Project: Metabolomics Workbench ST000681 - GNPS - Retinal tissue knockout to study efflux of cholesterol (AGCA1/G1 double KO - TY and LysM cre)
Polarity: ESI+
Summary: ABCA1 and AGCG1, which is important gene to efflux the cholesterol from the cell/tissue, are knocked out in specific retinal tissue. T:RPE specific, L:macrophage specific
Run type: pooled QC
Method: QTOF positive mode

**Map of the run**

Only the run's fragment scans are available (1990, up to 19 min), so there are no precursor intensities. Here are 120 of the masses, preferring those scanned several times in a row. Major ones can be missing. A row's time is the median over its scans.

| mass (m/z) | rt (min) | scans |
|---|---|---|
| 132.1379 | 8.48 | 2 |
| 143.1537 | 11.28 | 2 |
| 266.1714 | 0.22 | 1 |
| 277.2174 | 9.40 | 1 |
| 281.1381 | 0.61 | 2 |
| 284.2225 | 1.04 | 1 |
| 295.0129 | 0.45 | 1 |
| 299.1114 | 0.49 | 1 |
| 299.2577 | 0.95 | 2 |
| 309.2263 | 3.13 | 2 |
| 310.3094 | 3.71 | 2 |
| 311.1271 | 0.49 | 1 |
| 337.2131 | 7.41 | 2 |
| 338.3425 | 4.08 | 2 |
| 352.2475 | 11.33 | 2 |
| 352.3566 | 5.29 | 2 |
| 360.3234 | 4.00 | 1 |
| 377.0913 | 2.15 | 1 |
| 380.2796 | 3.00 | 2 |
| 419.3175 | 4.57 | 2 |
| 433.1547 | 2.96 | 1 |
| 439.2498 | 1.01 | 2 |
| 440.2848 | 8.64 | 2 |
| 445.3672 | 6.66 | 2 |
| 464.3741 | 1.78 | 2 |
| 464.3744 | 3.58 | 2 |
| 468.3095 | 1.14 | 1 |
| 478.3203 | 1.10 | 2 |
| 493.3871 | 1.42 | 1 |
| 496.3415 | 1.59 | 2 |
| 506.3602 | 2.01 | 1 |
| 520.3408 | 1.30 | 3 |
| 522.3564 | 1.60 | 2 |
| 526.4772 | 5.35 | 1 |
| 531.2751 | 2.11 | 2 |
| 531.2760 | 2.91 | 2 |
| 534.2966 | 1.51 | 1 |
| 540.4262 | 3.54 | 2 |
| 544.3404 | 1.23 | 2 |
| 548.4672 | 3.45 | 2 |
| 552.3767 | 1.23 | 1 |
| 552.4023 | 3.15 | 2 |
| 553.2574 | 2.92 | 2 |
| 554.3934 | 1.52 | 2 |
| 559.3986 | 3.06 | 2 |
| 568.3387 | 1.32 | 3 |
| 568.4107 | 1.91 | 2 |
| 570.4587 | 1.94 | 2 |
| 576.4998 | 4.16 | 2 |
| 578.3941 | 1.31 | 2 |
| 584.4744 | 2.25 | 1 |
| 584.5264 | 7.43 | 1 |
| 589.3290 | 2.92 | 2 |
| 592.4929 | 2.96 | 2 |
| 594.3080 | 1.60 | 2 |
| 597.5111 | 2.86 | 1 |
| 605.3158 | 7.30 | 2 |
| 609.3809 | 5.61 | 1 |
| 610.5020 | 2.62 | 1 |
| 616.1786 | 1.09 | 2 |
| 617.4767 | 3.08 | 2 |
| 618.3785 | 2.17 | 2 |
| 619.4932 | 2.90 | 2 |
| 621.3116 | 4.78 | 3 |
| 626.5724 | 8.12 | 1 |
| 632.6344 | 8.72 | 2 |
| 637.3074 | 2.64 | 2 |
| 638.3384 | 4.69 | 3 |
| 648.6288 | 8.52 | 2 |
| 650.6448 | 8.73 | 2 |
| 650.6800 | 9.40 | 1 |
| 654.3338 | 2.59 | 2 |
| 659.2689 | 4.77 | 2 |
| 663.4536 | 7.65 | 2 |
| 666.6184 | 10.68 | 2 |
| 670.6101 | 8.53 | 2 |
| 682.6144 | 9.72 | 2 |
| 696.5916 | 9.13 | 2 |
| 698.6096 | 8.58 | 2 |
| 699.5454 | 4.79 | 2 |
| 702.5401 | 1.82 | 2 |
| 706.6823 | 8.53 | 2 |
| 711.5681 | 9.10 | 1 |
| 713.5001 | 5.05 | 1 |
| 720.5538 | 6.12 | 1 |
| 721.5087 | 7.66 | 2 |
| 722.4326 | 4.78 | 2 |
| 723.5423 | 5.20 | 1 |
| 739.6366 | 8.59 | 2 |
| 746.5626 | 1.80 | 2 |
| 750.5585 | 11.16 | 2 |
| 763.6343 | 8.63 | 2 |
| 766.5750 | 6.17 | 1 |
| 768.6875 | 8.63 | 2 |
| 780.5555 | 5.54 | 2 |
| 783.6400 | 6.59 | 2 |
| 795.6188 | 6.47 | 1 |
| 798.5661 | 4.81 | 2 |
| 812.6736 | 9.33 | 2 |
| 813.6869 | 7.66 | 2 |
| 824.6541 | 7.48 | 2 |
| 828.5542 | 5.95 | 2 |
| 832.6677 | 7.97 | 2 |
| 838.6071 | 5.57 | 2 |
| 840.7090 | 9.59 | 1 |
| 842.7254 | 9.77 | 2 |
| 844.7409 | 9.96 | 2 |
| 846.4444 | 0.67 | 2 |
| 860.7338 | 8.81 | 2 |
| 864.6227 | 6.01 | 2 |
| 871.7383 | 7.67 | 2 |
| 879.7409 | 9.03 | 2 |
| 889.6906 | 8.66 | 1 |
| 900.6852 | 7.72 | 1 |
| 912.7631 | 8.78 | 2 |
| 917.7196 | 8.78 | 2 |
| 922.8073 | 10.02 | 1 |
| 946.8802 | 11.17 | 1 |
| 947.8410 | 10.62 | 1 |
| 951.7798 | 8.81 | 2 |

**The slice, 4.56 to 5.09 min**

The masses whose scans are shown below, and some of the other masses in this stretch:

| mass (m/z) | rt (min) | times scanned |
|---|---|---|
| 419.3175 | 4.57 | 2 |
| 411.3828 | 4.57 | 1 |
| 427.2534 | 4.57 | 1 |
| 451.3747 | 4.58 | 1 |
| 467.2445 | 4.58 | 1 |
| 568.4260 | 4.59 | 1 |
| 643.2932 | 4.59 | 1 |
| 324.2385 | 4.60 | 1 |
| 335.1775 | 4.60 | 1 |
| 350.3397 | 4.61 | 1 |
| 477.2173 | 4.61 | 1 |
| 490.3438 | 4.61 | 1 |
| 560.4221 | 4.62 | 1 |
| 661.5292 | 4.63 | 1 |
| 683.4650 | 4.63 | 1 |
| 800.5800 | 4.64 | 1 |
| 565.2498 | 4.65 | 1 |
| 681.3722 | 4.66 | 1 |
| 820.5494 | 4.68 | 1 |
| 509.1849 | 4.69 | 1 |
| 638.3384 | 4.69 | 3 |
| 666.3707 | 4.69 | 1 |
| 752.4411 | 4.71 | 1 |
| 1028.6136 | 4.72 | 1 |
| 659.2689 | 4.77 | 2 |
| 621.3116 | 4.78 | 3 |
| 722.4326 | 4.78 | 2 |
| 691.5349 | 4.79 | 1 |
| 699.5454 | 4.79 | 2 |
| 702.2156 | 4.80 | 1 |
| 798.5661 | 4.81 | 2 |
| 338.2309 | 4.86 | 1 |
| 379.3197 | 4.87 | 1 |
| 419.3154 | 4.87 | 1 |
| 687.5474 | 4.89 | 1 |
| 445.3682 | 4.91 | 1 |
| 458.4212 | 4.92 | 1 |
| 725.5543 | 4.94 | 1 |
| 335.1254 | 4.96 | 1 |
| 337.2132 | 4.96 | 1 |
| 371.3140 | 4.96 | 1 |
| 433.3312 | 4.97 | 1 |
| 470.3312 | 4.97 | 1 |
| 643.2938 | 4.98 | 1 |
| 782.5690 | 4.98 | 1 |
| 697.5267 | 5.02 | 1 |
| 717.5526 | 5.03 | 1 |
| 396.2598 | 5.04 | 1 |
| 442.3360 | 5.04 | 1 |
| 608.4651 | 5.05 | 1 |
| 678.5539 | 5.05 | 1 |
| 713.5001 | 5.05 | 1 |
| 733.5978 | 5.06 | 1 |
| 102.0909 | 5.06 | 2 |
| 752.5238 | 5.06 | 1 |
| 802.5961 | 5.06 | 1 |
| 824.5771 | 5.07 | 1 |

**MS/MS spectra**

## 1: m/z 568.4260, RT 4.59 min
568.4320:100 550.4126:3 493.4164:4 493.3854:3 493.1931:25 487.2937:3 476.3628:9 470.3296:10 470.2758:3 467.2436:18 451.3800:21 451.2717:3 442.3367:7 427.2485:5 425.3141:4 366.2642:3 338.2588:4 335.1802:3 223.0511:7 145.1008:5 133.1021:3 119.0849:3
Neutral losses: H2O to 550.4126. Small ions: 145.1008 C11H13+, 119.0849 C9H11+.

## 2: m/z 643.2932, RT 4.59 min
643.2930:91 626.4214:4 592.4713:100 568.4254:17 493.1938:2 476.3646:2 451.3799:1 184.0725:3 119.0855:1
The ion is C33H50NaO7P2+. Another ion of the same compound would help confirm this. Much of the strong signal is not assigned to this ion.

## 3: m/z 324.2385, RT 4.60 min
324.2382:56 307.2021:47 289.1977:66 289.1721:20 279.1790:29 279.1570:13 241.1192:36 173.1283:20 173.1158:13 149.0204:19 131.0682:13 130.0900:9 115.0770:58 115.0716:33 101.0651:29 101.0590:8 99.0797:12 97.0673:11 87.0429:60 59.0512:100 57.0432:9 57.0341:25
Neutral losses: C2H7N to 279.1790. Small ions: 87.0429 C4H7O2+, 57.0341 C3H5O+.

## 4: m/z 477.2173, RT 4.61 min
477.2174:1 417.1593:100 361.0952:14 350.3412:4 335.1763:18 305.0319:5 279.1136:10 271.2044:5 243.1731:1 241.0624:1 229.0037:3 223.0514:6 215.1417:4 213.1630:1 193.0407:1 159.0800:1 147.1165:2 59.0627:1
Ranked ion formulas (unconfirmed): C22H39O7P2+, score 0.20.

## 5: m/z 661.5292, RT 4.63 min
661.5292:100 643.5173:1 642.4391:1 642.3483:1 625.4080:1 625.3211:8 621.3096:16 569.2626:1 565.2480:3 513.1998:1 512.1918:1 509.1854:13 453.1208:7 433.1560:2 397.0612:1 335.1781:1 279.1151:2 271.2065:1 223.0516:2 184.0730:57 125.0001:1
Level 3: SM 31:1;O2 | C36H73N2O6P | [M+H]+.
Annotated peaks:
- m/z 184.0730 C5H15NO4P+
- m/z 661.5292 C36H74N2O6P+ (precursor)

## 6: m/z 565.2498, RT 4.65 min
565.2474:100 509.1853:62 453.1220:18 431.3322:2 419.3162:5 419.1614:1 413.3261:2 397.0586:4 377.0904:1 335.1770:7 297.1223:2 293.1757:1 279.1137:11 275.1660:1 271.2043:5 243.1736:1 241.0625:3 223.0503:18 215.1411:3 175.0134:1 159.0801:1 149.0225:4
Tentative composition C29H43O7P2+.
Annotated peaks:
- m/z 149.0225 C8H5O3+
- m/z 241.0625 C11H14O4P+
- m/z 271.2043 C19H27O+
- m/z 279.1137 C15H20O3P+
- m/z 397.0586 C17H19O7P2+
- m/z 419.3162 C26H43O4+
- m/z 453.1220 C21H27O7P2+
- m/z 509.1853 C25H35O7P2+ (loss of C4H8)
- m/z 565.2474 C29H43O7P2+ (precursor)

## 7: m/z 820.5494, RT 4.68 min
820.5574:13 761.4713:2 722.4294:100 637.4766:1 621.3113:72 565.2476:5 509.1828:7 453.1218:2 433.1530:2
Tentative composition C44H80NNaO9P+. Another ion of the same compound would help confirm this. Much of the strong signal is not assigned to this ion.

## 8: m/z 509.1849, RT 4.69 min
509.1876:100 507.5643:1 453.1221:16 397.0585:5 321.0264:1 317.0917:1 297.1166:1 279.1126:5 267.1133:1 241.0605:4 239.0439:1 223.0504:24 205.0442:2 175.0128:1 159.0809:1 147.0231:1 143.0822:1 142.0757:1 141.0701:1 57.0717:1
Likely metal adduct ion.

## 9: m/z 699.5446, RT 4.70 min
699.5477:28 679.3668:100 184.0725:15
Tentative composition C39H76N2O6P+. Much of the strong signal is not assigned to this ion.

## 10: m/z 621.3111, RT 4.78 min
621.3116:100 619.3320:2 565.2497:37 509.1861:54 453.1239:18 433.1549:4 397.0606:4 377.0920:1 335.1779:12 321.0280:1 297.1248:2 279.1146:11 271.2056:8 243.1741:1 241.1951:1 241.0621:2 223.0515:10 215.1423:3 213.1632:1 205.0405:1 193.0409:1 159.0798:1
C33H51O7P2+; most likely C33H50O7P2 as [M+H]+. No structure assigned.
Annotated peaks:
- m/z 215.1423 C15H19O+
- m/z 223.0515 C11H12O3P+
- m/z 271.2056 C19H27O+
- m/z 279.1146 C15H20O3P+
- m/z 397.0606 C17H19O7P2+
- m/z 433.1549 C19H31O7P2+
- m/z 453.1239 C21H27O7P2+
- m/z 509.1861 C25H35O7P2+
- m/z 565.2497 C29H43O7P2+ (loss of C4H8)
- m/z 621.3116 C33H51O7P2+ (precursor)

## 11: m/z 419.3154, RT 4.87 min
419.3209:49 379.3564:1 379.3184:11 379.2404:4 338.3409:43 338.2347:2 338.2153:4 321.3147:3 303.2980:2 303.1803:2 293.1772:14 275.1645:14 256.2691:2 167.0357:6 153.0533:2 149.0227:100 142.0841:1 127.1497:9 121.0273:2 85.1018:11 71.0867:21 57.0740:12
Tentative composition C26H43O4+. Class: Benzene and substituted derivatives. A better scan would help confirm this.
Annotated peaks:
- m/z 85.1018 C6H13+
- m/z 149.0227 C8H5O3+
- m/z 275.1645 C17H23O3+

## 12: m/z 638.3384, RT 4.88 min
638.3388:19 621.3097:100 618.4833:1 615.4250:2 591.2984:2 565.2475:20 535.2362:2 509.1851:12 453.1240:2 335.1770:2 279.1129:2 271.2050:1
Tentative composition C33H54NO7P2+.
Possible structures for C33H50O7P2 [M+NH4]+ (probability):
- CC(C)(C)c1ccc(OP2OCC3(CO2)COP(=O)(Oc2ccc(C(C)(C)C)cc2C(C)(C)C)OC3)c(C(C)(C)C)c1: 39%
- other: 61%
Annotated peaks:
- m/z 509.1851 C25H35O7P2+
- m/z 565.2475 C29H43O7P2+ (loss of C4H11N)
- m/z 621.3097 C33H51O7P2+ (loss of NH3)
- m/z 638.3388 C33H54NO7P2+ (precursor)

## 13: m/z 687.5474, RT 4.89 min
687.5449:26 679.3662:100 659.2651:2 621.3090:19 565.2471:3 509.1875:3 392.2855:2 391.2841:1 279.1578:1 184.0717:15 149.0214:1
Tentative composition C38H76N2O6P+. A better scan would help confirm this. Much of the strong signal is not assigned to this ion.

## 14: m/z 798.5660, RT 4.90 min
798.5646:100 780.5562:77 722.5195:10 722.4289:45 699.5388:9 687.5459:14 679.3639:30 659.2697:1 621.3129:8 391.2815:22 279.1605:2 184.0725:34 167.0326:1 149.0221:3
C44H81NO9P+; most likely C44H80NO9P as [M+H]+. No structure assigned. A better scan would help confirm this.
Annotated peaks:
- m/z 149.0221 C8H5O3+
- m/z 184.0725 C5H15NO4P+
- m/z 391.2815 C24H39O4+
- m/z 687.5459 C43H76O4P+
- m/z 780.5562 C44H79NO8P+ (loss of H2O)
- m/z 798.5646 C44H81NO9P+ (precursor)

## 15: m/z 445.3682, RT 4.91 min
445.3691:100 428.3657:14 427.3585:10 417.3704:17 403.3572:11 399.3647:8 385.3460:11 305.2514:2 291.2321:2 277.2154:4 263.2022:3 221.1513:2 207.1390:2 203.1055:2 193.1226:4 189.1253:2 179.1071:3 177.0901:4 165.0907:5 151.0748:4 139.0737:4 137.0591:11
The ion is C29H49O3+.
Annotated peaks:
- m/z 137.0591 C8H9O2+
- m/z 151.0748 C9H11O2+
- m/z 165.0907 C10H13O2+
- m/z 177.0901 C11H13O2+
- m/z 179.1071 C11H15O2+
- m/z 193.1226 C12H17O2+
- m/z 203.1055 C13H15O2+
- m/z 207.1390 C13H19O2+
- m/z 277.2154 C18H29O2+
- m/z 291.2321 C19H31O2+
- m/z 385.3460 C27H45O+ (loss of C2H4O2)
- m/z 403.3572 C27H47O2+ (loss of C2H2O)
- m/z 417.3704 C28H49O2+ (loss of CO)
- m/z 427.3585 C29H47O2+ (loss of H2O)
- m/z 428.3657 C29H48O2+•
- m/z 445.3691 C29H49O3+ (precursor)

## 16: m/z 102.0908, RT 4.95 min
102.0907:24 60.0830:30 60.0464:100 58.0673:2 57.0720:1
Tentative composition C5H12NO+. Much of the strong signal is not assigned to this ion.

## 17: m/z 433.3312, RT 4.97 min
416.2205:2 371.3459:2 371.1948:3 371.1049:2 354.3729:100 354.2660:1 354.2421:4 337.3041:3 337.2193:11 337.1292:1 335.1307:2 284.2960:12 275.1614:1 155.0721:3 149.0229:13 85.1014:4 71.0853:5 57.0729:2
Tentative composition C27H45O4+. The call may need more than this one scan. Much of the strong signal is not assigned to this ion.

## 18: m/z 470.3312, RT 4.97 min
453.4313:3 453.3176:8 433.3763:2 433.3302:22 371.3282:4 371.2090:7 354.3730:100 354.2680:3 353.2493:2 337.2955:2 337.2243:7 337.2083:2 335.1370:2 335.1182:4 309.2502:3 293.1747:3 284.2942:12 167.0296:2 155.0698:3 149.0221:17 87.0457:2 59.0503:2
Ranked ion formulas (unconfirmed): C26H48NO4S+, score 0.25.

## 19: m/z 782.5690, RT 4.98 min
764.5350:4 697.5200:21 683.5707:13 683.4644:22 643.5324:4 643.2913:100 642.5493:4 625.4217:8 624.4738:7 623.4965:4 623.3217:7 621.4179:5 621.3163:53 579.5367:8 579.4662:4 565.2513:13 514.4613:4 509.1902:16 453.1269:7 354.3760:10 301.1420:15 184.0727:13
Tentative composition C44H81NO8P+. Much of the strong signal is not assigned to this ion.

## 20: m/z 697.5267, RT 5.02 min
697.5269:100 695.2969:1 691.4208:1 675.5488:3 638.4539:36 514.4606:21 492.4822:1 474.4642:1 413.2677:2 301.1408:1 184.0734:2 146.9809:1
Lipid SM 32:1;O2 (C37H75N2O6P, [M+Na]+); chains and positions are not fixed.
Annotated peaks:
- m/z 638.4539 C34H66NNaO6P+ (loss of C3H9N)
- m/z 697.5269 C37H75N2NaO6P+ (precursor)

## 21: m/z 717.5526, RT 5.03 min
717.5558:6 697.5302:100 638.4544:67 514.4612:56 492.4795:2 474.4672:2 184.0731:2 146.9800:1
Tentative composition C39H78N2O7P+. A better scan would help confirm this.

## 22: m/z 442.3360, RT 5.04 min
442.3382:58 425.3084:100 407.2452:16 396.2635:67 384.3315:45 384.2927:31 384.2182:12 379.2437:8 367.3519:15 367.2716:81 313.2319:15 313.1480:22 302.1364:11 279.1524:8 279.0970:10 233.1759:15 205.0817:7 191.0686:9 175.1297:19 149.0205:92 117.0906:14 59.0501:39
Neutral losses: NH3 to 425.3084. Small ions: 59.0501 C3H7O+.

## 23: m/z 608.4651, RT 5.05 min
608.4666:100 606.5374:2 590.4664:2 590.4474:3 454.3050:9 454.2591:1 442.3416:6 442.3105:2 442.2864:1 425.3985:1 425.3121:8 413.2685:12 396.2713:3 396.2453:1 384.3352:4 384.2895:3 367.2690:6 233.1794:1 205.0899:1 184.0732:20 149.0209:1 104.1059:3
Lipid: LPC 24:0 (C32H66NO7P, [M+H]+).
Annotated peaks:
- m/z 104.1059 C5H14NO+
- m/z 184.0732 C5H15NO4P+
- m/z 425.3985 C27H53O3+
- m/z 442.3416 C29H46O3+•
- m/z 608.4666 C32H67NO7P+ (precursor)

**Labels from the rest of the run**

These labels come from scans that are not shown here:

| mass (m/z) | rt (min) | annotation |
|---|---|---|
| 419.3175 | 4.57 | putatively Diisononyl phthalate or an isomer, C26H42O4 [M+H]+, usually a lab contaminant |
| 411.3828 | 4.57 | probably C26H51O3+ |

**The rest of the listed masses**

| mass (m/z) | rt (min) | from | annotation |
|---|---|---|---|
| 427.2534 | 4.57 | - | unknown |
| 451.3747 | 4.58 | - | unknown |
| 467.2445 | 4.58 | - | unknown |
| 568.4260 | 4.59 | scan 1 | unknown |
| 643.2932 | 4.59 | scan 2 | probably C33H50NaO7P2+ (the spectrum may be mixed) |
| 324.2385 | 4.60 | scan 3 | unknown |
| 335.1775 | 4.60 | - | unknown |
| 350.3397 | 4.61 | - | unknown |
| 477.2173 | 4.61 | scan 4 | unknown |
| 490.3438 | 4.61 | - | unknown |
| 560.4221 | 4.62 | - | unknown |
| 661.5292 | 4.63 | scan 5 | SM 31:1;O2, C36H73N2O6P [M+H]+ |
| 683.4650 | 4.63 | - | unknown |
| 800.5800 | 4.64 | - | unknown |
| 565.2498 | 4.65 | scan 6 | tentatively C29H43O7P2+ |
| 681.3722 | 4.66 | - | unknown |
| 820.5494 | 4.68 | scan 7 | tentatively C44H80NNaO9P+ (the spectrum may be mixed) |
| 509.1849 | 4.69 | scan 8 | probably a metal adduct ion |
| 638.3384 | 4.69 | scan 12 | tentatively C33H54NO7P2+ |
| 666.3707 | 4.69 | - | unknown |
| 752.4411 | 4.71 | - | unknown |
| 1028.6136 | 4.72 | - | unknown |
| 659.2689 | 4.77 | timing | probably [M+K]+ of the molecule that gives 621.3116 (C33H50O7P2) |
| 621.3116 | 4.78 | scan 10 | probably C33H50O7P2 [M+H]+ |
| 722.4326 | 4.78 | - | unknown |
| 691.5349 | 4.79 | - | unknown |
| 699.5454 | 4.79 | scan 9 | tentatively C39H76N2O6P+ (the spectrum may be mixed) |
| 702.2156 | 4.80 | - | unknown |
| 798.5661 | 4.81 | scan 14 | probably C44H80NO9P [M+H]+ |
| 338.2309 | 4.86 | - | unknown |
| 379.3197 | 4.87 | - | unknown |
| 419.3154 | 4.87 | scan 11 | tentatively C26H43O4+ |
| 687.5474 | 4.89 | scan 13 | tentatively C38H76N2O6P+ (the spectrum may be mixed) |
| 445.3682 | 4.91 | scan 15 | C29H49O3+ |
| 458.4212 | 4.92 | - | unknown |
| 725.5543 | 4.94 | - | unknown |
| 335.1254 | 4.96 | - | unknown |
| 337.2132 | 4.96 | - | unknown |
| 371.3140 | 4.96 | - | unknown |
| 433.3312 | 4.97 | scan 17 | tentatively C27H45O4+ (the spectrum may be mixed) |
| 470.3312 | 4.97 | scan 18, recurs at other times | unknown (perhaps background, or a peak's tail) |
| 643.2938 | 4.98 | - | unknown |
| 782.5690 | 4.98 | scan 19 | tentatively C44H81NO8P+ (the spectrum may be mixed) |
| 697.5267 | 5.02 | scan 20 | SM 32:1;O2, C37H75N2O6P [M+Na]+ |
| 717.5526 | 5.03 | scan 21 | tentatively C39H78N2O7P+ |
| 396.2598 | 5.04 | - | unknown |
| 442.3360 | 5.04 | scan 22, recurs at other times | unknown (perhaps background, or a peak's tail) |
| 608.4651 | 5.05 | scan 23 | LPC 24:0, C32H66NO7P [M+H]+ |
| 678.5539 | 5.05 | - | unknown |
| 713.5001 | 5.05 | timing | probably [M+K]+ of the molecule that gives 697.5267 (SM 32:1;O2) |
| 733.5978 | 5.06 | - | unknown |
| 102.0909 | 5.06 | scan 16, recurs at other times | tentatively C5H12NO+ (the spectrum may be mixed) (perhaps background, or a peak's tail) |
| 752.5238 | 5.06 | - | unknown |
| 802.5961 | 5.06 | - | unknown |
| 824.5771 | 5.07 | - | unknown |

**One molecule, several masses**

- At 4.78 min, 2 masses probably come from one molecule, C33H50O7P2: 621.3116 [M+H]+ and 659.2689 [M+K]+.
- At 5.02 min, 2 masses probably come from one molecule, SM 32:1;O2 (C37H75N2O6P): 697.5267 [M+Na]+ and 713.5001 [M+K]+.